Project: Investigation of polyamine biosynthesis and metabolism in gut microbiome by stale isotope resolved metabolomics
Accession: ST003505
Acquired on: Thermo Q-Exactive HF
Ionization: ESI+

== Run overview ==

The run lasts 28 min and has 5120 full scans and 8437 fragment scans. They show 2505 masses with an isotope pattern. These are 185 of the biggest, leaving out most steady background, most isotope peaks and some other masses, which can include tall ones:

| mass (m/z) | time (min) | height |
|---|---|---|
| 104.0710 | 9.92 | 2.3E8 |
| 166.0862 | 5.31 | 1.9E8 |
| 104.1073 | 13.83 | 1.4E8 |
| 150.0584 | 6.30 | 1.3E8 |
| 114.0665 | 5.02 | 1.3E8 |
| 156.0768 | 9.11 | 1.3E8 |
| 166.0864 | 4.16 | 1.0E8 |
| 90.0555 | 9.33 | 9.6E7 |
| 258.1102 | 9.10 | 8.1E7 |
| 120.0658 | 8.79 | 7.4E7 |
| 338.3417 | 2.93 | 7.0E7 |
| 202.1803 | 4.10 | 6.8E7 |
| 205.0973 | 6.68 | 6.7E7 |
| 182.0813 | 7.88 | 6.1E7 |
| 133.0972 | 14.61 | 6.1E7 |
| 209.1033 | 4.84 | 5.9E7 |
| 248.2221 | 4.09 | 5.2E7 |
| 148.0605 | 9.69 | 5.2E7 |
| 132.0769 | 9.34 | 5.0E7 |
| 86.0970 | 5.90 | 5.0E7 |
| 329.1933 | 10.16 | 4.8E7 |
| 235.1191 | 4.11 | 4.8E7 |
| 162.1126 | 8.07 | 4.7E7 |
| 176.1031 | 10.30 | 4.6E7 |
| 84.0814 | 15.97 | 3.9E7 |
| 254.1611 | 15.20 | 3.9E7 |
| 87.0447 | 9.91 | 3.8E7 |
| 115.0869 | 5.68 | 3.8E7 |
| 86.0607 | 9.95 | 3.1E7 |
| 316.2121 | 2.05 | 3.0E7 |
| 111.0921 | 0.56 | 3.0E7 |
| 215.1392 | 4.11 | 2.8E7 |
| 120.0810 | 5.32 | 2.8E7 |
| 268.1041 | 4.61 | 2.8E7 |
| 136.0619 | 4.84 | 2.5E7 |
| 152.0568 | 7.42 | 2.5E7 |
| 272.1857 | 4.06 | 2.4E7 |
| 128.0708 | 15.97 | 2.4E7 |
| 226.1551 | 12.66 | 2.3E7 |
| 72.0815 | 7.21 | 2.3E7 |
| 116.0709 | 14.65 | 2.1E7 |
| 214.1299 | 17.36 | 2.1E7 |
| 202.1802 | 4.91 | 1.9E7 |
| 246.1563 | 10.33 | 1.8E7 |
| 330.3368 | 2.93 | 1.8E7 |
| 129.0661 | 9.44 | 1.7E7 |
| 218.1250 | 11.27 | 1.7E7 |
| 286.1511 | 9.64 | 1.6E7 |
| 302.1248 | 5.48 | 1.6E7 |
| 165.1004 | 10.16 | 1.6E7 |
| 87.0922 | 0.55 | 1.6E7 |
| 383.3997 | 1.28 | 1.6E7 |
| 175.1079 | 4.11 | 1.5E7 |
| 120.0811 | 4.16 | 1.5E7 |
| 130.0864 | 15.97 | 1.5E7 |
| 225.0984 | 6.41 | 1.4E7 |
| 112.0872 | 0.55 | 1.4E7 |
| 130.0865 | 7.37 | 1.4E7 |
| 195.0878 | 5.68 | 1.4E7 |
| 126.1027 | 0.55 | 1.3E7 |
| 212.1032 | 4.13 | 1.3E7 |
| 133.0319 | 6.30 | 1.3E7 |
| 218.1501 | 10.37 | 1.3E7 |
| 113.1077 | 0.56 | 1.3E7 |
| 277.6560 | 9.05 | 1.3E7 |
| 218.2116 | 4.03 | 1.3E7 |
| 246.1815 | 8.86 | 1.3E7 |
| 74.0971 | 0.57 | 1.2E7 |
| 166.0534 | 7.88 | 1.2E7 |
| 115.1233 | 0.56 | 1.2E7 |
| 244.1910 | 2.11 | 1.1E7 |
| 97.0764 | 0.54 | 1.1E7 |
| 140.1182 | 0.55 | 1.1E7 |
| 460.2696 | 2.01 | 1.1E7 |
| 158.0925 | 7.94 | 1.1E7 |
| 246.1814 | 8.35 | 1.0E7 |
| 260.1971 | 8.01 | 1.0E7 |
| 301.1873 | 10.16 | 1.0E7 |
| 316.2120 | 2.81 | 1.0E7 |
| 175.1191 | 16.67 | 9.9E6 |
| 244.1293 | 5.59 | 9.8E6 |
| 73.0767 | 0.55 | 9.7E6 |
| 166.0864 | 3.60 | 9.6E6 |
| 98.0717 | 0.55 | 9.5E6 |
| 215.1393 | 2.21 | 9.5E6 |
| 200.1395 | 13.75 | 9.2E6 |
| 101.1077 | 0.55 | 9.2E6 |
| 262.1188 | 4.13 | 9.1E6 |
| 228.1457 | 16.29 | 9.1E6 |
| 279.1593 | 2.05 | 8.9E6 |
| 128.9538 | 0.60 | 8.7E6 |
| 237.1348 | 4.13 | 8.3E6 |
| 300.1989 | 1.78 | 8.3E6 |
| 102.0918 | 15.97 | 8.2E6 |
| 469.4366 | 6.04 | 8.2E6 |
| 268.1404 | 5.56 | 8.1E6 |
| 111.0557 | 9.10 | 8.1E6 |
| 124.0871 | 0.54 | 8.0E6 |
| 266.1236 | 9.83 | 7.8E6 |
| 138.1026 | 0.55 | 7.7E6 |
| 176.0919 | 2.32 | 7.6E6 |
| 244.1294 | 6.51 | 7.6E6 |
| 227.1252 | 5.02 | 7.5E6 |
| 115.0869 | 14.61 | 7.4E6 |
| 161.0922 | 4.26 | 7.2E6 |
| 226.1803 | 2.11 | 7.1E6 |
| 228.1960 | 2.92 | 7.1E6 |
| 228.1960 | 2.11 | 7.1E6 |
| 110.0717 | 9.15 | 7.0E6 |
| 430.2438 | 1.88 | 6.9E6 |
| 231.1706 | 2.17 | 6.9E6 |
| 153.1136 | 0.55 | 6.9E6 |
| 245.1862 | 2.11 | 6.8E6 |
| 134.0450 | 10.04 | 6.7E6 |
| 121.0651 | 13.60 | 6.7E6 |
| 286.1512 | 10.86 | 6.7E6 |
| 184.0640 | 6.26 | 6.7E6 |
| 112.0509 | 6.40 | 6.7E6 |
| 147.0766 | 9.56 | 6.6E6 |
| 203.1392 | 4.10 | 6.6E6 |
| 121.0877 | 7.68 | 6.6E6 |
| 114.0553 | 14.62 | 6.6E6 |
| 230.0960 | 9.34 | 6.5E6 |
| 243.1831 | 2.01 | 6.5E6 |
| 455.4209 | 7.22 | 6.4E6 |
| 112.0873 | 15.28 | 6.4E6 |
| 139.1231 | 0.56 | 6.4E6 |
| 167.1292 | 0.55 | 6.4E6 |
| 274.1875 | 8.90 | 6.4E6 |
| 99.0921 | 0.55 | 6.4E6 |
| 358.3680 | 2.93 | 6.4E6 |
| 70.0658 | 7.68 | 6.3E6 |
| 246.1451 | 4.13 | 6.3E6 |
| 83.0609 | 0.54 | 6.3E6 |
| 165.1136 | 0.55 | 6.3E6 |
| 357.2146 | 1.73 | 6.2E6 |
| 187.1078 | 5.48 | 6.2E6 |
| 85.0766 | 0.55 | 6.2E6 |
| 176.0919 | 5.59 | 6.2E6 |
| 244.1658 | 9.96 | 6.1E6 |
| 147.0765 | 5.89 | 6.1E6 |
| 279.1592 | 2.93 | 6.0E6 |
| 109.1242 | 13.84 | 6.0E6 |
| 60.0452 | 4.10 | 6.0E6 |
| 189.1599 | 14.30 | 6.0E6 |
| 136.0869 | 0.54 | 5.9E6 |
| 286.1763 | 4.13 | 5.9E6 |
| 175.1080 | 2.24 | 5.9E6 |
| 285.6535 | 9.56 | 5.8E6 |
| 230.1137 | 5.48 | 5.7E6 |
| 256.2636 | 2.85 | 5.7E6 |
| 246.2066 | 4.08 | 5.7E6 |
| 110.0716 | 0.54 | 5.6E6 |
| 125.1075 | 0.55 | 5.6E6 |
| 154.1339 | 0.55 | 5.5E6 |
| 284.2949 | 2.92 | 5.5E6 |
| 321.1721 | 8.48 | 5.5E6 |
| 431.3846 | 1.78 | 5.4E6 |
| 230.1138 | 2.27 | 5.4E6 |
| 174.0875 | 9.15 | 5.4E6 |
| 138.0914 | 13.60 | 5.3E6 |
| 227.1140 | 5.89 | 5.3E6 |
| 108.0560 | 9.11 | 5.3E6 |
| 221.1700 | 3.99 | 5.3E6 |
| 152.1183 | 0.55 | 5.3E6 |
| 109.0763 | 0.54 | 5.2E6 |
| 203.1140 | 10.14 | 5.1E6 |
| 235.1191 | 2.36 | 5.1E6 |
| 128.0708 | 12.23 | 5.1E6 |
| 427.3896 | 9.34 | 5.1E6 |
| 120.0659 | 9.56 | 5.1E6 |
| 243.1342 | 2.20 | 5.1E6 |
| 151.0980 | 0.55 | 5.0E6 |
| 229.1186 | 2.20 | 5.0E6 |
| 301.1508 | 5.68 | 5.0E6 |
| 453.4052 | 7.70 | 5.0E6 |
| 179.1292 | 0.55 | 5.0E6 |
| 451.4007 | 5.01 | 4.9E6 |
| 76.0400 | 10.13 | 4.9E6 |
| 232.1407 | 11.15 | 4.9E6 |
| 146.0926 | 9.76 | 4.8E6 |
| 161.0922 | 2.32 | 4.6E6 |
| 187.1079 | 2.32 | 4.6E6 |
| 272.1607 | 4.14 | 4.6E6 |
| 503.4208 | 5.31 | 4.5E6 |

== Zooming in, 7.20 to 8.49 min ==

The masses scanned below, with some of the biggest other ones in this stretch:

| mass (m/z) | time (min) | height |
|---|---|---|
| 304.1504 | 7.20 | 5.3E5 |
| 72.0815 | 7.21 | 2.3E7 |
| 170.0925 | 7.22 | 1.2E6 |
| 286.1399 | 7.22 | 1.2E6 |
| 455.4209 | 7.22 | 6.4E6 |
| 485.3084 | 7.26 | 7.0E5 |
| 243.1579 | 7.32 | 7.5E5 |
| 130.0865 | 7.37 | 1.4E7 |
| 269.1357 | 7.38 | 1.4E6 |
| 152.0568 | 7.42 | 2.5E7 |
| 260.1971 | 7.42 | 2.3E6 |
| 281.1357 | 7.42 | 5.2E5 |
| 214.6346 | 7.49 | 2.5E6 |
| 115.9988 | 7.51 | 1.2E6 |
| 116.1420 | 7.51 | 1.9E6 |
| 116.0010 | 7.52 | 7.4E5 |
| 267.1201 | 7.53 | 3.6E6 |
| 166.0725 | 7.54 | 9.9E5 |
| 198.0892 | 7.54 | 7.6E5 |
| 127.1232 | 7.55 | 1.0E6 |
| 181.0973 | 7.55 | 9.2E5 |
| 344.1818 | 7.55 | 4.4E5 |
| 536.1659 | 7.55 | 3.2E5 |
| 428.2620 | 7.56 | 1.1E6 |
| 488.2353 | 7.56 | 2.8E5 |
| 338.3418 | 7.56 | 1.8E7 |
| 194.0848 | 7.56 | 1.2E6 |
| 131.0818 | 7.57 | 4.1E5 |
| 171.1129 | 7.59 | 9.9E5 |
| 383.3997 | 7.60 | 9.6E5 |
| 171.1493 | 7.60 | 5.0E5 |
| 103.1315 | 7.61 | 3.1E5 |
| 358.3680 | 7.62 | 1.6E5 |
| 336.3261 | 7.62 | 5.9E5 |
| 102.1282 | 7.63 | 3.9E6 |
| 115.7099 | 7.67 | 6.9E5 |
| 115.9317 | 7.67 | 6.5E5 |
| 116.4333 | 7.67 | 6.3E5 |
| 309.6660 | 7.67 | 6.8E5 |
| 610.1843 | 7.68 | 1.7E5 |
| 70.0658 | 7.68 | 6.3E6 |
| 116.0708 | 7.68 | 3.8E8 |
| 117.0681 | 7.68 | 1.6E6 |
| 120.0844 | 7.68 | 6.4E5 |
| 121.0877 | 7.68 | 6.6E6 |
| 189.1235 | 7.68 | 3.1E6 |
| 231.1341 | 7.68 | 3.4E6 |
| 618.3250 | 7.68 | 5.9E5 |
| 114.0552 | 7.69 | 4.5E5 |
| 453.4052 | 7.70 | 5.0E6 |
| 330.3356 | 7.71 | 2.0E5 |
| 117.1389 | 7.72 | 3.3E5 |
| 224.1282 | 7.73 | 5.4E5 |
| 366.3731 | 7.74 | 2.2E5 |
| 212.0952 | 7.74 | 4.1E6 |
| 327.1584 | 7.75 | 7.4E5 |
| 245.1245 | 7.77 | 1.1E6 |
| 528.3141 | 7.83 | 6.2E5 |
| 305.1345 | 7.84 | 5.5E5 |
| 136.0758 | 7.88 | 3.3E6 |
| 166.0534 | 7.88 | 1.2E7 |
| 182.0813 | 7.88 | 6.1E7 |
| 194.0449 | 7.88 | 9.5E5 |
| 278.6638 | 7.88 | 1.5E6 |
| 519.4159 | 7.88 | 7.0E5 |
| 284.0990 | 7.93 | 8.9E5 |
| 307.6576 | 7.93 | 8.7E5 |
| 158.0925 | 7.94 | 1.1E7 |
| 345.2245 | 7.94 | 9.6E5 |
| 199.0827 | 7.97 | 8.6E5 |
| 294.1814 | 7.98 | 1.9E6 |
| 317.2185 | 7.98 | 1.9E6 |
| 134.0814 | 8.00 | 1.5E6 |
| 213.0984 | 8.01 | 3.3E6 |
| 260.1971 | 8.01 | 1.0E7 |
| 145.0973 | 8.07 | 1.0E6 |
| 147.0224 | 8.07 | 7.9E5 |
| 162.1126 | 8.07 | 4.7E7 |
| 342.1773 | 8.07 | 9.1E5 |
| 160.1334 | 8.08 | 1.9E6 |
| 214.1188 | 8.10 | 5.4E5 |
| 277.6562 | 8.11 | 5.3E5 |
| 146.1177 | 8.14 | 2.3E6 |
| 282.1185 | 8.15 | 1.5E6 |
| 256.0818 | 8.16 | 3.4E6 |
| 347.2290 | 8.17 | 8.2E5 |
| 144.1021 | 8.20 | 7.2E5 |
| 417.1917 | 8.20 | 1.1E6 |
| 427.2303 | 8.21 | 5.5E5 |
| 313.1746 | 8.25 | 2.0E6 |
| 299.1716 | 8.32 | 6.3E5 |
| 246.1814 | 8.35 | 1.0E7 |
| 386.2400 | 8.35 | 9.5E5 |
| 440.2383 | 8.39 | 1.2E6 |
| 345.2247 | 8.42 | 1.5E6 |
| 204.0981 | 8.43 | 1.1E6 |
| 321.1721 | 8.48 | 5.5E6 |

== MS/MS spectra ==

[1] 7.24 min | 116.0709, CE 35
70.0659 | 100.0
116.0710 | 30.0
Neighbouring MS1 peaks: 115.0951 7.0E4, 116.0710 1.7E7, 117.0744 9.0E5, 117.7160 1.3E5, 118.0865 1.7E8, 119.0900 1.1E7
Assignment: Likely Proline, O=C(O)C1CCCN1 or a close isomer (C5H9NO2, [M+H]+). Class: Carboxylic acids and derivatives.
Peaks:
- m/z 116.0710 C5H10NO2+ precursor
- m/z 70.0659 C4H8N+ (CH2O2 lost)
Structure candidates for C5H9NO2 [M+H]+, most likely first:
- 0.31 Proline, O=C(O)C1CCCN1
- 0.69 none of these

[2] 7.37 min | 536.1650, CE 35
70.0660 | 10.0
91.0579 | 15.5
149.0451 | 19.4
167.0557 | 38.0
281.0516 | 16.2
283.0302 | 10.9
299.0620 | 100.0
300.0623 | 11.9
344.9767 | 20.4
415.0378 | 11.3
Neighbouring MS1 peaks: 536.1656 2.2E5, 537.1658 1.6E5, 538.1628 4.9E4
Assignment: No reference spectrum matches. No confident formula. Fragments with one fitting formula: 149.0451 C5H9O5+, 70.0660 C4H8N+.

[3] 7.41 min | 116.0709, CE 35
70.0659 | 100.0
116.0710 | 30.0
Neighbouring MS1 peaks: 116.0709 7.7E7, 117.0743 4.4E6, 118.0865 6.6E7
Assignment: Ion formula C5H10NO2+; adduct and structure open. Class: Carboxylic acids and derivatives. Possibly formed in the source.
Peaks:
- m/z 116.0710 C5H10NO2+ precursor
- m/z 70.0659 C4H8N+ (CH2O2 lost)

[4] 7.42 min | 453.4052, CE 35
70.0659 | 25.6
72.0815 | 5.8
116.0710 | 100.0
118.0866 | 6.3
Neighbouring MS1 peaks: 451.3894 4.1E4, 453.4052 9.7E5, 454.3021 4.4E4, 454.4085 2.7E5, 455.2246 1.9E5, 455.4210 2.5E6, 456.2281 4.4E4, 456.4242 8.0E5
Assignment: Ion C27H53N2O3+; neutral C27H52N2O3, RDBE 3; structure open.
Peaks:
- m/z 118.0866 C5H12NO2+
- m/z 116.0710 C5H10NO2+
- m/z 72.0815 C4H10N+
- m/z 70.0659 C4H8N+

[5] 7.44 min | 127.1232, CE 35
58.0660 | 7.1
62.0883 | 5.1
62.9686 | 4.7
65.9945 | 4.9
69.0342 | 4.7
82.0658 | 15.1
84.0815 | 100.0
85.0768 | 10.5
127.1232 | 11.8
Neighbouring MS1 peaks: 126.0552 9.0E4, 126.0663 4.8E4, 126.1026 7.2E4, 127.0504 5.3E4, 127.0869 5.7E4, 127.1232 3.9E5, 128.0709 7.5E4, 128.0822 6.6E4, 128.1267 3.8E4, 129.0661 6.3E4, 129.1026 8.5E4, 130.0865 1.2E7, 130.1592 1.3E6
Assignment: Ion formula C7H15N2+; adduct and structure open.
Peaks:
- m/z 127.1232 C7H15N2+ precursor
- m/z 85.0768 C4H9N2+ (C3H6 lost)
- m/z 84.0815 C5H10N+ (C2H5N lost)
- m/z 82.0658 C5H8N+ (C2H7N lost)
- m/z 58.0660 C3H8N+ (C4H7N lost)

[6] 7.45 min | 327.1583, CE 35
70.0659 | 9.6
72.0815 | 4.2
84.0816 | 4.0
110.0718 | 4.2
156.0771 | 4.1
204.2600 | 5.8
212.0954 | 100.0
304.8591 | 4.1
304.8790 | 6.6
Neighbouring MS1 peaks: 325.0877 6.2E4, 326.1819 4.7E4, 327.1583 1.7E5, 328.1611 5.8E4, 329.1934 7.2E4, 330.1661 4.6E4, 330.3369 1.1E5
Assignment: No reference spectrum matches. Tentative formulas, best first: C14H24N4O3P+ 0.16. Fragments with one fitting formula: 70.0659 C4H8N+.

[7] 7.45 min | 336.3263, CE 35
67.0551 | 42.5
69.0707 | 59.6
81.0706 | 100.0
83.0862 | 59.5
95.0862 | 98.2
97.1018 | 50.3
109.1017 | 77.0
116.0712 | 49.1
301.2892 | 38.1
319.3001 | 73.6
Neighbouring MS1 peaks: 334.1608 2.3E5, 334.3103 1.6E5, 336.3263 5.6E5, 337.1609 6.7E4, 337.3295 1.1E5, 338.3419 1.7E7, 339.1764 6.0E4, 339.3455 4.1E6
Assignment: Ion C22H42NO+, likely [M+H]+ of C22H41NO; structure open.
Peaks:
- m/z 319.3001 C22H39O+ (NH3 lost)
- m/z 301.2892 C22H37+ (H2O + NH3 lost)
- m/z 109.1017 C8H13+
- m/z 97.1018 C7H13+
- m/z 95.0862 C7H11+
- m/z 83.0862 C6H11+
- m/z 81.0706 C6H9+
- m/z 69.0707 C5H9+
- m/z 67.0551 C5H7+

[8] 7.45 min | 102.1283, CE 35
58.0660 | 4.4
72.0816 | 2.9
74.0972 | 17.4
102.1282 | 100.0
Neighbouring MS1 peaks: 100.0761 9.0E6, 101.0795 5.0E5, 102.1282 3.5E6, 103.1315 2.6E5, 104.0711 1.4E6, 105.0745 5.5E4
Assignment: Tentatively Triethylamine, CCN(CC)CC (C6H15N, [M+H]+).
Peaks:
- m/z 102.1282 C6H16N+ precursor
- m/z 74.0972 C4H12N+ (C2H4 lost)
- m/z 72.0816 C4H10N+ (C2H6 lost)
- m/z 58.0660 C3H8N+ (C3H8 lost)
Structure candidates for C6H15N [M+H]+, most likely first:
- 0.55 Triethylamine, CCN(CC)CC
- 0.45 none of these

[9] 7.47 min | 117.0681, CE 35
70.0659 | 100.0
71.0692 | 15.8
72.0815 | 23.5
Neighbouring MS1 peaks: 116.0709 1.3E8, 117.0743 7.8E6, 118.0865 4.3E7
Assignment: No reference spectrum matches. No confident formula. Fragments with one fitting formula: 70.0659 C4H8N+. Commonly read as 70.0659 (proline immonium), though other structures fit. The spectrum may be mixed.

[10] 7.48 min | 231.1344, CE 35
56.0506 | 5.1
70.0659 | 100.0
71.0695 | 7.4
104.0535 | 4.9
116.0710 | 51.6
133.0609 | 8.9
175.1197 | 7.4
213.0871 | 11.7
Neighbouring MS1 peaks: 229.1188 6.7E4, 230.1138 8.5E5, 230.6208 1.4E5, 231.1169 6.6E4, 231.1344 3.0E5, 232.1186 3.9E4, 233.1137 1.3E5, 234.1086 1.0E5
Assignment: This mass peaks at the same time as that of scan 1, and together they fit one molecule, C5H9NO2, as [M+H]+ there and [2M+H]+ here. So this ion is probably C10H19N2O4+.
Peaks:
- m/z 133.0609 C4H9N2O3+ (C6H10O lost)
- m/z 116.0710 C5H10NO2+
- m/z 70.0659 C4H8N+
- m/z 56.0506 C3H6N+

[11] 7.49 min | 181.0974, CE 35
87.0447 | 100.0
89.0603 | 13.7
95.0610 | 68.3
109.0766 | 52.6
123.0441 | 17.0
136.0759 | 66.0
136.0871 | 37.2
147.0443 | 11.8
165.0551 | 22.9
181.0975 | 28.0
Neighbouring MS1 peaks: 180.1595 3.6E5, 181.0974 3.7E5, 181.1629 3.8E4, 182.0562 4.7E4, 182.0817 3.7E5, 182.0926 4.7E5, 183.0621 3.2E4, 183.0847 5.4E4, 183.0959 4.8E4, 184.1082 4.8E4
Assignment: Ion formula C9H13N2O2+; adduct and structure open.
Peaks:
- m/z 181.0975 C9H13N2O2+ precursor
- m/z 136.0759 C8H10NO+ (CH3NO lost)
- m/z 123.0441 C7H7O2+ (C2H6N2 lost)
- m/z 109.0766 C6H9N2+ (C3H4O2 lost)
- m/z 95.0610 C5H7N2+ (C4H6O2 lost)
- m/z 87.0447 C4H7O2+ (C5H6N2 lost)

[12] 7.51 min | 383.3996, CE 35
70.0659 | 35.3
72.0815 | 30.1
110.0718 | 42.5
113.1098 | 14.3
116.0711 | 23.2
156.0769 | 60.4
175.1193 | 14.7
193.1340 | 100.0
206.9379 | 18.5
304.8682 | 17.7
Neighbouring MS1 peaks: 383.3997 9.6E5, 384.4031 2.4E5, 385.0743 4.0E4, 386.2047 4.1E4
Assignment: Ion formula C24H51N2O+; adduct and structure open. This ion alone may not settle the call.

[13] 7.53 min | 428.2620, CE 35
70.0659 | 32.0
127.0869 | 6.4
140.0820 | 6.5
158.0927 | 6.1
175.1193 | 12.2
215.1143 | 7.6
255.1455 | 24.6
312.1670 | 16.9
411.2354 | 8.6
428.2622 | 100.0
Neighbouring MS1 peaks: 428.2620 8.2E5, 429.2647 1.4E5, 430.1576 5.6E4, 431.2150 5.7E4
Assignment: Ion C18H34N7O5+, likely [M+H]+ of C18H33N7O5; structure open. Class: Polypeptides.
Peaks:
- m/z 428.2622 C18H34N7O5+ precursor
- m/z 411.2354 C18H31N6O5+ (NH3 lost)
- m/z 312.1670 C13H22N5O4+
- m/z 255.1455 C11H19N4O3+
- m/z 215.1143 C8H15N4O3+
- m/z 175.1193 C6H15N4O2+
- m/z 158.0927 C6H12N3O2+
- m/z 140.0820 C6H10N3O+
- m/z 127.0869 C6H11N2O+
- m/z 70.0659 C4H8N+

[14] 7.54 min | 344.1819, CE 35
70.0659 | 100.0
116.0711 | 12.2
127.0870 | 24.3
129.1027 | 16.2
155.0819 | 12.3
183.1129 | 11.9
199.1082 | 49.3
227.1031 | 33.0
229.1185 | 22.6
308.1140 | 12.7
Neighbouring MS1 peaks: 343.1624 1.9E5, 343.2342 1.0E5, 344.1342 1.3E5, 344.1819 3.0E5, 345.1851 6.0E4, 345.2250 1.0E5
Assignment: Ion C15H26N3O6+, likely [M+H]+ of C15H25N3O6; structure open.
Peaks:
- m/z 229.1185 C10H17N2O4+
- m/z 227.1031 C10H15N2O4+
- m/z 199.1082 C9H15N2O3+
- m/z 183.1129 C9H15N2O2+
- m/z 155.0819 C7H11N2O2+
- m/z 129.1027 C6H13N2O+
- m/z 127.0870 C6H11N2O+
- m/z 116.0711 C5H10NO2+
- m/z 70.0659 C4H8N+

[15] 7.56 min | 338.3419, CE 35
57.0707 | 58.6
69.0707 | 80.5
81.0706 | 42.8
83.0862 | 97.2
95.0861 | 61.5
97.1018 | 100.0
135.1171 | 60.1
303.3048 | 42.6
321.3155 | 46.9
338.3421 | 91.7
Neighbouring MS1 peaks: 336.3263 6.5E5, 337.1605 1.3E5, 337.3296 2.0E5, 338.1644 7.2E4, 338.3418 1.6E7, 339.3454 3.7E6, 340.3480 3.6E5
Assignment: Ion formula C22H44NO+; adduct and structure open. Class: Fatty Acyls.
Peaks:
- m/z 338.3421 C22H44NO+ precursor
- m/z 321.3155 C22H41O+ (NH3 lost)
- m/z 303.3048 C22H39+ (H2O + NH3 lost)
- m/z 135.1171 C10H15+
- m/z 97.1018 C7H13+
- m/z 95.0861 C7H11+
- m/z 83.0862 C6H11+
- m/z 81.0706 C6H9+
- m/z 69.0707 C5H9+
- m/z 57.0707 C4H9+

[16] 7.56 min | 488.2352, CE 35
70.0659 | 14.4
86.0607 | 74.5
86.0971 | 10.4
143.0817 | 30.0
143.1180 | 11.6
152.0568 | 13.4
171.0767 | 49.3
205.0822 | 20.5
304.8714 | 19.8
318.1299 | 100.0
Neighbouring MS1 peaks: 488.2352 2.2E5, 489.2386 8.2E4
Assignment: Tentatively CC(C)CC(NC(=O)CN)C(=O)N1CC(O)CC1C(=O)NCC(=O)NC(CCC(=O)O)C(=O)O or a related isomer (C20H33N5O9, [M+H]+).
Peaks:
- m/z 318.1299 C12H20N3O7+
- m/z 205.0822 C7H13N2O5+
- m/z 171.0767 C7H11N2O3+
- m/z 143.1180 C7H15N2O+
- m/z 143.0817 C6H11N2O2+
- m/z 86.0971 C5H12N+
- m/z 86.0607 C4H8NO+
- m/z 70.0659 C4H8N+
Structure candidates for C20H33N5O9 [M+H]+, most likely first:
- 0.41 CC(C)CC(NC(=O)CN)C(=O)N1CC(O)CC1C(=O)NCC(=O)NC(CCC(=O)O)C(=O)O
- 0.04 CCC(C)C(NC(=O)CN)C(=O)N1CC(O)CC1C(=O)NCC(=O)NC(CCC(=O)O)C(=O)O (in silico)
- 0.55 none of these

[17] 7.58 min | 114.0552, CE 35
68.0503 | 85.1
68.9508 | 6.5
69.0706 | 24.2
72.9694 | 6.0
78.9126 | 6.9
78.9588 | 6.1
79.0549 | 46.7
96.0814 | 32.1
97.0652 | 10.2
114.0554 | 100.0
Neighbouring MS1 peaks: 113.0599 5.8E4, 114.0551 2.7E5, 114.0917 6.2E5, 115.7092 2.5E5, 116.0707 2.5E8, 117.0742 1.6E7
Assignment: Best ion formula, uncertain: C5H8NO2+. This spectrum alone may not be enough to confirm it. The spectrum may be mixed.

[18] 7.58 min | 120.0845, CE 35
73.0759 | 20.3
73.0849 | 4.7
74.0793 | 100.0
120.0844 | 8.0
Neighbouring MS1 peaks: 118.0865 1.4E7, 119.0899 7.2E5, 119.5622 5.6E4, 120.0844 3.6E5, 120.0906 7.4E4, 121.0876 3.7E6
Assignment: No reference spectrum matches. No confident formula. Neutral losses: CH2O2 to 74.0793.

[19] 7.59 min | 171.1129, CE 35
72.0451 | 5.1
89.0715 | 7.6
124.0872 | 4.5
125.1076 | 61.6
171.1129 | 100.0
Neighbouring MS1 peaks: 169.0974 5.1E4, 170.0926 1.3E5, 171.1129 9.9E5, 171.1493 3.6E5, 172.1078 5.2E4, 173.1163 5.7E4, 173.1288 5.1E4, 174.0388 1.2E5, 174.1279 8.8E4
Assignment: Ion C8H15N2O2+, likely [M+H]+ of C8H14N2O2; structure open.
Peaks:
- m/z 171.1129 C8H15N2O2+ precursor
- m/z 125.1076 C7H13N2+ (CH2O2 lost)
- m/z 89.0715 C3H9N2O+ (C5H6O lost)
- m/z 72.0451 C3H6NO+ (C5H9NO lost)

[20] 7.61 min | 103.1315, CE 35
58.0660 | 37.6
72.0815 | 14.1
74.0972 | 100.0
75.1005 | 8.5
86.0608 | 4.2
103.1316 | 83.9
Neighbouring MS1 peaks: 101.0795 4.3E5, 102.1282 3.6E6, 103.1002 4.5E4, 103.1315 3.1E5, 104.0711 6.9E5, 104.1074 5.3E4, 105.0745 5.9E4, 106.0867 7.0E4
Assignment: Tentatively Triethylamine, CCN(CC)CC (C6H15N, [M+H]+). Class: Organonitrogen compounds. What was isolated is the M+1 isotope of that ion.

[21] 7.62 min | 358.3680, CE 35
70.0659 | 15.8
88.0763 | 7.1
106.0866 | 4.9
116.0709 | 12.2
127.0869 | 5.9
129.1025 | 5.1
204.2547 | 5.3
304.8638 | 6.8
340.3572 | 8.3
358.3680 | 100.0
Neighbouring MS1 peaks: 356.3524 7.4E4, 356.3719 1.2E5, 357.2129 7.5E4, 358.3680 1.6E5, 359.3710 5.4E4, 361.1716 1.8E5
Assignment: Ion formula C22H48NO2+; adduct and structure open.

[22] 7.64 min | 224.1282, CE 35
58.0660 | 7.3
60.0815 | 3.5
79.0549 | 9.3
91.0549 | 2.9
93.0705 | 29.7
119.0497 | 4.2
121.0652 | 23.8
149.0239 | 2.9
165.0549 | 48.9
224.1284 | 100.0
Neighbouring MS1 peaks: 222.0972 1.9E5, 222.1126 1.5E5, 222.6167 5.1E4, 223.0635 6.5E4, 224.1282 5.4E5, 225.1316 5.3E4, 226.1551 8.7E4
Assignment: Ion formula C12H18NO3+; adduct and structure open.
Peaks:
- m/z 224.1284 C12H18NO3+ precursor
- m/z 165.0549 C9H9O3+ (C3H9N lost)
- m/z 121.0652 C8H9O+
- m/z 119.0497 C8H7O+
- m/z 93.0705 C7H9+
- m/z 91.0549 C7H7+
- m/z 79.0549 C6H7+
- m/z 60.0815 C3H10N+
- m/z 58.0660 C3H8N+

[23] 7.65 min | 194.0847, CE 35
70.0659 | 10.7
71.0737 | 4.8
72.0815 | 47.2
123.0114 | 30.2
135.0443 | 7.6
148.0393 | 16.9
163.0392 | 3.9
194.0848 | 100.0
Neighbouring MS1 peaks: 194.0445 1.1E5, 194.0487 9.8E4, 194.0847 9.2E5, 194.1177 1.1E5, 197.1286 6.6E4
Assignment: Best ion formula, uncertain: C7H16NO3S+.
Peaks:
- m/z 194.0848 C7H16NO3S+ precursor
- m/z 123.0114 C3H7O3S+ (C4H9N lost)
- m/z 72.0815 C4H10N+
- m/z 70.0659 C4H8N+

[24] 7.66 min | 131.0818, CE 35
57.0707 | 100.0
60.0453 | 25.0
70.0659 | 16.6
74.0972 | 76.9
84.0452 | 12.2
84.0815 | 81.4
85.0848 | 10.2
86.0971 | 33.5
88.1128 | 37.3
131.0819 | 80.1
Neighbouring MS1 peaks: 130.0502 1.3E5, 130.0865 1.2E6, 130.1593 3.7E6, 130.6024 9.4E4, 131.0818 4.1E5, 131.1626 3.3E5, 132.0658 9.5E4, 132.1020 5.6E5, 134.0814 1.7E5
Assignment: Ion C5H11N2O2+, likely [M+H]+ of C5H10N2O2; structure open. The spectrum may be mixed.

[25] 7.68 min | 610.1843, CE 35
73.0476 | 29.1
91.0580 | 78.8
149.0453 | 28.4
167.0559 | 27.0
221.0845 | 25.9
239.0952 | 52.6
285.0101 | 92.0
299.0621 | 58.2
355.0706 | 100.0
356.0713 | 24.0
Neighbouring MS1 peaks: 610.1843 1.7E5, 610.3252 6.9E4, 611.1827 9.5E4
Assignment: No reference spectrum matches. No confident formula. Fragments with one fitting formula: 149.0453 C5H9O5+.

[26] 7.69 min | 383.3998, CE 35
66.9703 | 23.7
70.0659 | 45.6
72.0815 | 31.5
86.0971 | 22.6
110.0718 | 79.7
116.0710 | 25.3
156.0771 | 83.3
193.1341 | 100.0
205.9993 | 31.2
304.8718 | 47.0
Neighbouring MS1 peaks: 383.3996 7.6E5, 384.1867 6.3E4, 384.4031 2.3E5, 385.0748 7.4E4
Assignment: Ion formula C24H51N2O+; adduct and structure open. This ion alone may not settle the call.

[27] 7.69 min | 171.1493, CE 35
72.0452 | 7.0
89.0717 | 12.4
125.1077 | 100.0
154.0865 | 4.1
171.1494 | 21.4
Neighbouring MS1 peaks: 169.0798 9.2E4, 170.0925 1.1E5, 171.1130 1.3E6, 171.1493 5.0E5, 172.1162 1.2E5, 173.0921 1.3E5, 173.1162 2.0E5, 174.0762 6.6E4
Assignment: Ion C9H19N2O+, likely [M+H]+ of C9H18N2O; structure open. The spectrum may be mixed.
Peaks:
- m/z 171.1494 C9H19N2O+ precursor
- m/z 125.1077 C7H13N2+ (C2H6O lost)
- m/z 89.0717 C3H9N2O+ (C6H10 lost)
- m/z 72.0452 C3H6NO+ (C6H13N lost)

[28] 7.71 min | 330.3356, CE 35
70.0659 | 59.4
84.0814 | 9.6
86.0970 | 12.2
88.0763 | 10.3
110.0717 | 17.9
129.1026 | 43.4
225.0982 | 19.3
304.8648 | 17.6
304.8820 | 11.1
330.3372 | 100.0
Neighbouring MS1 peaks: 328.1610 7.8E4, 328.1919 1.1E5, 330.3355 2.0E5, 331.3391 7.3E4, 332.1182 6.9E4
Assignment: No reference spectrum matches. No confident formula. Fragments with one fitting formula: 129.1026 C6H13N2O+, 110.0717 C5H8N3+, 88.0763 C4H10NO+, 86.0970 C5H12N+, 84.0814 C5H10N+, 70.0659 C4H8N+. Commonly read as 110.0717 (histidine immonium), 86.0970 (leucine or isoleucine immonium), 84.0814 (lysine or pipecolate immonium), though other structures fit.

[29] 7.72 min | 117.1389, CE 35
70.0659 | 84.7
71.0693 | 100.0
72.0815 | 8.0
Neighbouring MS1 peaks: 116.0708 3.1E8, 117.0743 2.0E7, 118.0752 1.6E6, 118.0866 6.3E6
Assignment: Best ion formula, uncertain: C6H17N2+. Some main peaks are unassigned, so the spectrum may be mixed. The spectrum may be mixed.

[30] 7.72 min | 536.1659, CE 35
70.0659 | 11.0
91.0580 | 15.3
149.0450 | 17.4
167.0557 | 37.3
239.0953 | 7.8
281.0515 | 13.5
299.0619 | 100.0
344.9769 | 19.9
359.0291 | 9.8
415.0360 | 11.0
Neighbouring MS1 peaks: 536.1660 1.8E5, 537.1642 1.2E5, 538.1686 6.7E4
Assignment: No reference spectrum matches. No confident formula. Fragments with one fitting formula: 149.0450 C5H9O5+, 70.0659 C4H8N+.

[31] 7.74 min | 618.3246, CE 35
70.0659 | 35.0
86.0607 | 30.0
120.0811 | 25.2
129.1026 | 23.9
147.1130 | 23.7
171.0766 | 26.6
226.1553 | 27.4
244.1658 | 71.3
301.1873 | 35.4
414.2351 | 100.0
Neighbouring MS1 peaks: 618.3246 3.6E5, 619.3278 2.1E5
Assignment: Likely NCCCCC(NC(=O)C1CCCN1C(=O)CNC(=O)C1CC(O)CN1C(=O)C(Cc1ccccc1)NC(=O)CN)C(=O)O or a close isomer (C29H43N7O8, [M+H]+). Class: Carboxylic acids and derivatives.
Peaks:
- m/z 414.2351 C18H32N5O6+
- m/z 244.1658 C11H22N3O3+
- m/z 226.1553 C11H20N3O2+
- m/z 171.0766 C7H11N2O3+
- m/z 147.1130 C6H15N2O2+
- m/z 129.1026 C6H13N2O+
- m/z 120.0811 C8H10N+
- m/z 86.0607 C4H8NO+
- m/z 70.0659 C4H8N+

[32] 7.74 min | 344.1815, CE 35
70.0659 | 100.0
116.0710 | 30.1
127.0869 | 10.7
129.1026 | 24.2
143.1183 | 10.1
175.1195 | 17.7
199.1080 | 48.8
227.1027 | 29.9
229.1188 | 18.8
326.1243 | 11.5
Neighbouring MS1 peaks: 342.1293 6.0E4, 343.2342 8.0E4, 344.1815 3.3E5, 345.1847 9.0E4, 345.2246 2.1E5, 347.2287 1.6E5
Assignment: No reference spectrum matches. Tentative formulas, best first: C15H26N3O6+ 0.59. If right, neutral C15H25N3O6, [M+H]+. Under C15H26N3O6+: fragments: 229.1188 C10H17N2O4+, 227.1027 C10H15N2O4+, 199.1080 C9H15N2O3+, 143.1183 C7H15N2O+, 129.1026 C6H13N2O+, 127.0869 C6H11N2O+, 116.0710 C5H10NO2+, 70.0659 C4H8N+.

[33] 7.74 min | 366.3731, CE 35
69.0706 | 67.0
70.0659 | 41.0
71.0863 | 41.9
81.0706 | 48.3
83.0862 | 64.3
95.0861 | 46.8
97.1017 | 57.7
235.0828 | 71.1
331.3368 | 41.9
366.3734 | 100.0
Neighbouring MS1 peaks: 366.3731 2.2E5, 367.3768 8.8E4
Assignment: Ion formula C24H48NO+; adduct and structure open.
Peaks:
- m/z 366.3734 C24H48NO+ precursor
- m/z 331.3368 C24H43+ (H2O + NH3 lost)
- m/z 97.1017 C7H13+
- m/z 95.0861 C7H11+
- m/z 83.0862 C6H11+
- m/z 81.0706 C6H9+
- m/z 71.0863 C5H11+
- m/z 70.0659 C4H8N+
- m/z 69.0706 C5H9+

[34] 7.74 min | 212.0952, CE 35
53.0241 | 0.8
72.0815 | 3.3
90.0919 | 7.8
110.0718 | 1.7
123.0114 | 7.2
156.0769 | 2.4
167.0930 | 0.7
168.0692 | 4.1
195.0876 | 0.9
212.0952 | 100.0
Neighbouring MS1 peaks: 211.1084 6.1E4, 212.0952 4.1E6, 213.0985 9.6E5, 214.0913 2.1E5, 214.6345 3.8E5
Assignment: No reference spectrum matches. No confident formula. Fragments with one fitting formula: 110.0718 C5H8N3+, 90.0919 C4H12NO+, 72.0815 C4H10N+. Commonly read as 110.0718 (histidine immonium), though other structures fit.

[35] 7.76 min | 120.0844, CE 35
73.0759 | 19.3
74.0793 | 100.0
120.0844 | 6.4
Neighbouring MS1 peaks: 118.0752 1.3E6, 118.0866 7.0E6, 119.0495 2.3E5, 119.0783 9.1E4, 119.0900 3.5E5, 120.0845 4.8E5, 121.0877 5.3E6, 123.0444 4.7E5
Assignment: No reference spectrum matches. No confident formula. Neutral losses: CH2O2 to 74.0793.

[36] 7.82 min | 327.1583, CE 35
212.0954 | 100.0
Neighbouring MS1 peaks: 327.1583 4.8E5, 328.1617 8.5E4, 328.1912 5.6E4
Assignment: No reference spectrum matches. Tentative formulas, best first: C14H24N4O3P+ 0.25.

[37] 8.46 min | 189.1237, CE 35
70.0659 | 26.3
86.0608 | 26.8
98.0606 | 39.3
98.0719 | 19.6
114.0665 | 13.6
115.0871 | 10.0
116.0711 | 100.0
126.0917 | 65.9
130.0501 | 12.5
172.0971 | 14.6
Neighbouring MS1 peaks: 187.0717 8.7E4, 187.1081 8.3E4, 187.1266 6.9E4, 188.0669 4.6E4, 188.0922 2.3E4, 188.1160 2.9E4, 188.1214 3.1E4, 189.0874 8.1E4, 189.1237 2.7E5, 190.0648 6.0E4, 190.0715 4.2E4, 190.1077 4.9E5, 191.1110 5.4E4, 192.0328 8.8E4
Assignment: Ion formula C8H17N2O3+; adduct and structure open. Class: Carboxylic acids and derivatives. Possibly formed in the source.
Peaks:
- m/z 172.0971 C8H14NO3+ (NH3 lost)
- m/z 130.0501 C5H8NO3+ (C3H9N lost)
- m/z 126.0917 C7H12NO+ (CH5NO2 lost)
- m/z 116.0711 C5H10NO2+ (C3H7NO lost)
- m/z 115.0871 C5H11N2O+ (C3H6O2 lost)
- m/z 98.0606 C5H8NO+ (C3H9NO2 lost)
- m/z 86.0608 C4H8NO+
- m/z 70.0659 C4H8N+

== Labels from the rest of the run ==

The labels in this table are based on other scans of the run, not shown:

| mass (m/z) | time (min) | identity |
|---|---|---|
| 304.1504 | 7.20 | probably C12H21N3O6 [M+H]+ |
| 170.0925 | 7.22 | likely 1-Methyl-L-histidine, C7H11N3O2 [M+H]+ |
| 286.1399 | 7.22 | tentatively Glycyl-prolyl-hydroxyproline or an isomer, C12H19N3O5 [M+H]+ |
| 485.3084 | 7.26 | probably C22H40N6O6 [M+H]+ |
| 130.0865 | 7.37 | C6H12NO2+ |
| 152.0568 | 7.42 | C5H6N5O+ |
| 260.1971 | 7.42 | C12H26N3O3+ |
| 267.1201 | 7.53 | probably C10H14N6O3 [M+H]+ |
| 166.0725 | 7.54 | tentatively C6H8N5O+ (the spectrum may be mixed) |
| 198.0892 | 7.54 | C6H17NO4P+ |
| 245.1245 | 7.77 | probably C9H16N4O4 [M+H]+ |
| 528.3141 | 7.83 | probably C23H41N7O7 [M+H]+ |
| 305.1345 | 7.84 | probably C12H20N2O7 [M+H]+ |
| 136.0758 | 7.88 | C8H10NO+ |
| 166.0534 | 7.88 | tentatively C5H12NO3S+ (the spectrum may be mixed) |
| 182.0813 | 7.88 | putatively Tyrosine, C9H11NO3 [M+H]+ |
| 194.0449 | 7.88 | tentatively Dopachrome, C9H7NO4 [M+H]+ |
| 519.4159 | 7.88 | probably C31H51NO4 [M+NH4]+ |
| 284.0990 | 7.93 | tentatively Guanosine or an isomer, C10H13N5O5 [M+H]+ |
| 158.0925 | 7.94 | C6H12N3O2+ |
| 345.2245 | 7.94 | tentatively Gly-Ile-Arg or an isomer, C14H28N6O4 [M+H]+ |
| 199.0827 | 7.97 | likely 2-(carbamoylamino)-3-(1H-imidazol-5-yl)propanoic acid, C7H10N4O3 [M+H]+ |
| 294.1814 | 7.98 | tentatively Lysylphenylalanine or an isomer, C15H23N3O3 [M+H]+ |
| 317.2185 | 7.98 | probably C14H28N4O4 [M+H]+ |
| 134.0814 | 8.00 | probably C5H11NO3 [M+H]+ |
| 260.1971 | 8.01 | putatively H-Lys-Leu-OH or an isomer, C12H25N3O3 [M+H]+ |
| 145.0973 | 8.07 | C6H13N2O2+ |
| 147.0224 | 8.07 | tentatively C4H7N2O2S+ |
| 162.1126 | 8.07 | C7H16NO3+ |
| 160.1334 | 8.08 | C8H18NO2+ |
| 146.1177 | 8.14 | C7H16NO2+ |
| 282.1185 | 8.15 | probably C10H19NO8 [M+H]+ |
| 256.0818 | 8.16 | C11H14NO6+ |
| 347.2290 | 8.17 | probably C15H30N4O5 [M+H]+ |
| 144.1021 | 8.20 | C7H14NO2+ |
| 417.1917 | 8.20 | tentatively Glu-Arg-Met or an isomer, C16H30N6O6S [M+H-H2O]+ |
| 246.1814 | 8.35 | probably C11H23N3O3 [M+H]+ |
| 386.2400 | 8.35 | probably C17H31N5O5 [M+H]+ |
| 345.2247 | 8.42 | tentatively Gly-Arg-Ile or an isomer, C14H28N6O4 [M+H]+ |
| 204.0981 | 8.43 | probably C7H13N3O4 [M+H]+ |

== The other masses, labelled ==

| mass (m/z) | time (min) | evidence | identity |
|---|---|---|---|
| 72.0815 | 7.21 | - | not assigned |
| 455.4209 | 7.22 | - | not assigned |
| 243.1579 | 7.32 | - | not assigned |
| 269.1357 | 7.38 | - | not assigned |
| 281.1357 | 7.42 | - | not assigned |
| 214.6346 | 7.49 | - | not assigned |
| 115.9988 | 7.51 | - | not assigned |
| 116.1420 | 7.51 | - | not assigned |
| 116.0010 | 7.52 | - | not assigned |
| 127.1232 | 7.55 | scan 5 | C7H15N2+ |
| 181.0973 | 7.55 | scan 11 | C9H13N2O2+ |
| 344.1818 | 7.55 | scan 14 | probably C15H25N3O6 [M+H]+ |
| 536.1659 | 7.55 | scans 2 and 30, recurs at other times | not assigned (perhaps background, or a peak's tail) |
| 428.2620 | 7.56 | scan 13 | probably C18H33N7O5 [M+H]+ |
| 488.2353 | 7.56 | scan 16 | tentatively CC(C)CC(NC(=O)CN)C(=O)N1CC(O)CC1C(=O)NCC(=O)NC(CCC(=O)O)C(=O)O or an isomer, C20H33N5O9 [M+H]+ |
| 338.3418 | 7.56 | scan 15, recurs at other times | C22H44NO+ (perhaps background, or a peak's tail) |
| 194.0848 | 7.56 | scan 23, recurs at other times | tentatively C7H16NO3S+ (perhaps background, or a peak's tail) |
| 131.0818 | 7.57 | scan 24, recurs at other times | probably C5H10N2O2 [M+H]+ (the spectrum may be mixed) (perhaps background, or a peak's tail) |
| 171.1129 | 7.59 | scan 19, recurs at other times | probably C8H14N2O2 [M+H]+ (perhaps background, or a peak's tail) |
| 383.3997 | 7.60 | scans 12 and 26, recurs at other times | probably C24H51N2O+ (perhaps background, or a peak's tail) |
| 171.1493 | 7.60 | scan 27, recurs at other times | probably C9H18N2O [M+H]+ (the spectrum may be mixed) (perhaps background, or a peak's tail) |
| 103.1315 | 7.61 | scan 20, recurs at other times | perhaps an isotope peak of C6H16N+ (perhaps background, or a peak's tail) |
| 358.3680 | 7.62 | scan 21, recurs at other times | probably C22H48NO2+ (perhaps background, or a peak's tail) |
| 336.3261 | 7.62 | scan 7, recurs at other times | probably C22H41NO [M+H]+ (perhaps background, or a peak's tail) |
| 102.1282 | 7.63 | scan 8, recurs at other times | tentatively Triethylamine, C6H15N [M+H]+, usually a lab contaminant (perhaps background, or a peak's tail) |
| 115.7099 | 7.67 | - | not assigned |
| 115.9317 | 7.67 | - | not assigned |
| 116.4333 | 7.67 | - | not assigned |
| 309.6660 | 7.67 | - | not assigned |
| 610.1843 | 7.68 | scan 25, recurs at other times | not assigned (perhaps background, or a peak's tail) |
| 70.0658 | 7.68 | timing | probably an in-source fragment of the molecule that gives 116.0708 (likely Proline or an isomer) |
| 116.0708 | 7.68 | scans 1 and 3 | likely Proline or an isomer, C5H9NO2 [M+H]+ |
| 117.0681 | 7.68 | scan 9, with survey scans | probably an isotope peak of 116.0708 |
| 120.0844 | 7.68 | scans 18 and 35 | not assigned |
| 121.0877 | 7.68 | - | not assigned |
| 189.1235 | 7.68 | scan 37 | C8H17N2O3+ |
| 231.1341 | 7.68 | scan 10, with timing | probably [2M+H]+ of the molecule that gives 116.0708 (likely Proline or an isomer) |
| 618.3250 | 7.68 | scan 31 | likely NCCCCC(NC(=O)C1CCCN1C(=O)CNC(=O)C1CC(O)CN1C(=O)C(Cc1ccccc1)NC(=O)CN)C(=O)O or an isomer, C29H43N7O8 [M+H]+ |
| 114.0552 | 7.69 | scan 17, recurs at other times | tentatively C5H8NO2+ (the spectrum may be mixed) (perhaps background, or a peak's tail) |
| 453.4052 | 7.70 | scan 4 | C27H53N2O3+ |
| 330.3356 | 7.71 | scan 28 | not assigned |
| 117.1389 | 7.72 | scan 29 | tentatively C6H17N2+ (the spectrum may be mixed) |
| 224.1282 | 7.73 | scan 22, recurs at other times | C12H18NO3+ (perhaps background, or a peak's tail) |
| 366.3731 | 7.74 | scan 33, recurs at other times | C24H48NO+ (perhaps background, or a peak's tail) |
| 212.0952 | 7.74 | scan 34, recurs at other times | not assigned (perhaps background, or a peak's tail) |
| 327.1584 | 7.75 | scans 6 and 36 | not assigned |
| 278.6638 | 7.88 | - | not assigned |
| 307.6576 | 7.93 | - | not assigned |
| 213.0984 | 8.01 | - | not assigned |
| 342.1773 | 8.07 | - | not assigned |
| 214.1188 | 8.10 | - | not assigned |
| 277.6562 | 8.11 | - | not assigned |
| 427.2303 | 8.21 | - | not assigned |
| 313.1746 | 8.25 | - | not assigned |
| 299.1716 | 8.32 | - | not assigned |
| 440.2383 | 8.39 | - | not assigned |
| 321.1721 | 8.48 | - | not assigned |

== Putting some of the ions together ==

- At 7.68 min, 3 masses probably come from one molecule, likely Proline or an isomer (C5H9NO2): 116.0708 [M+H]+, 231.1341 [2M+H]+ and 70.0658 fragment.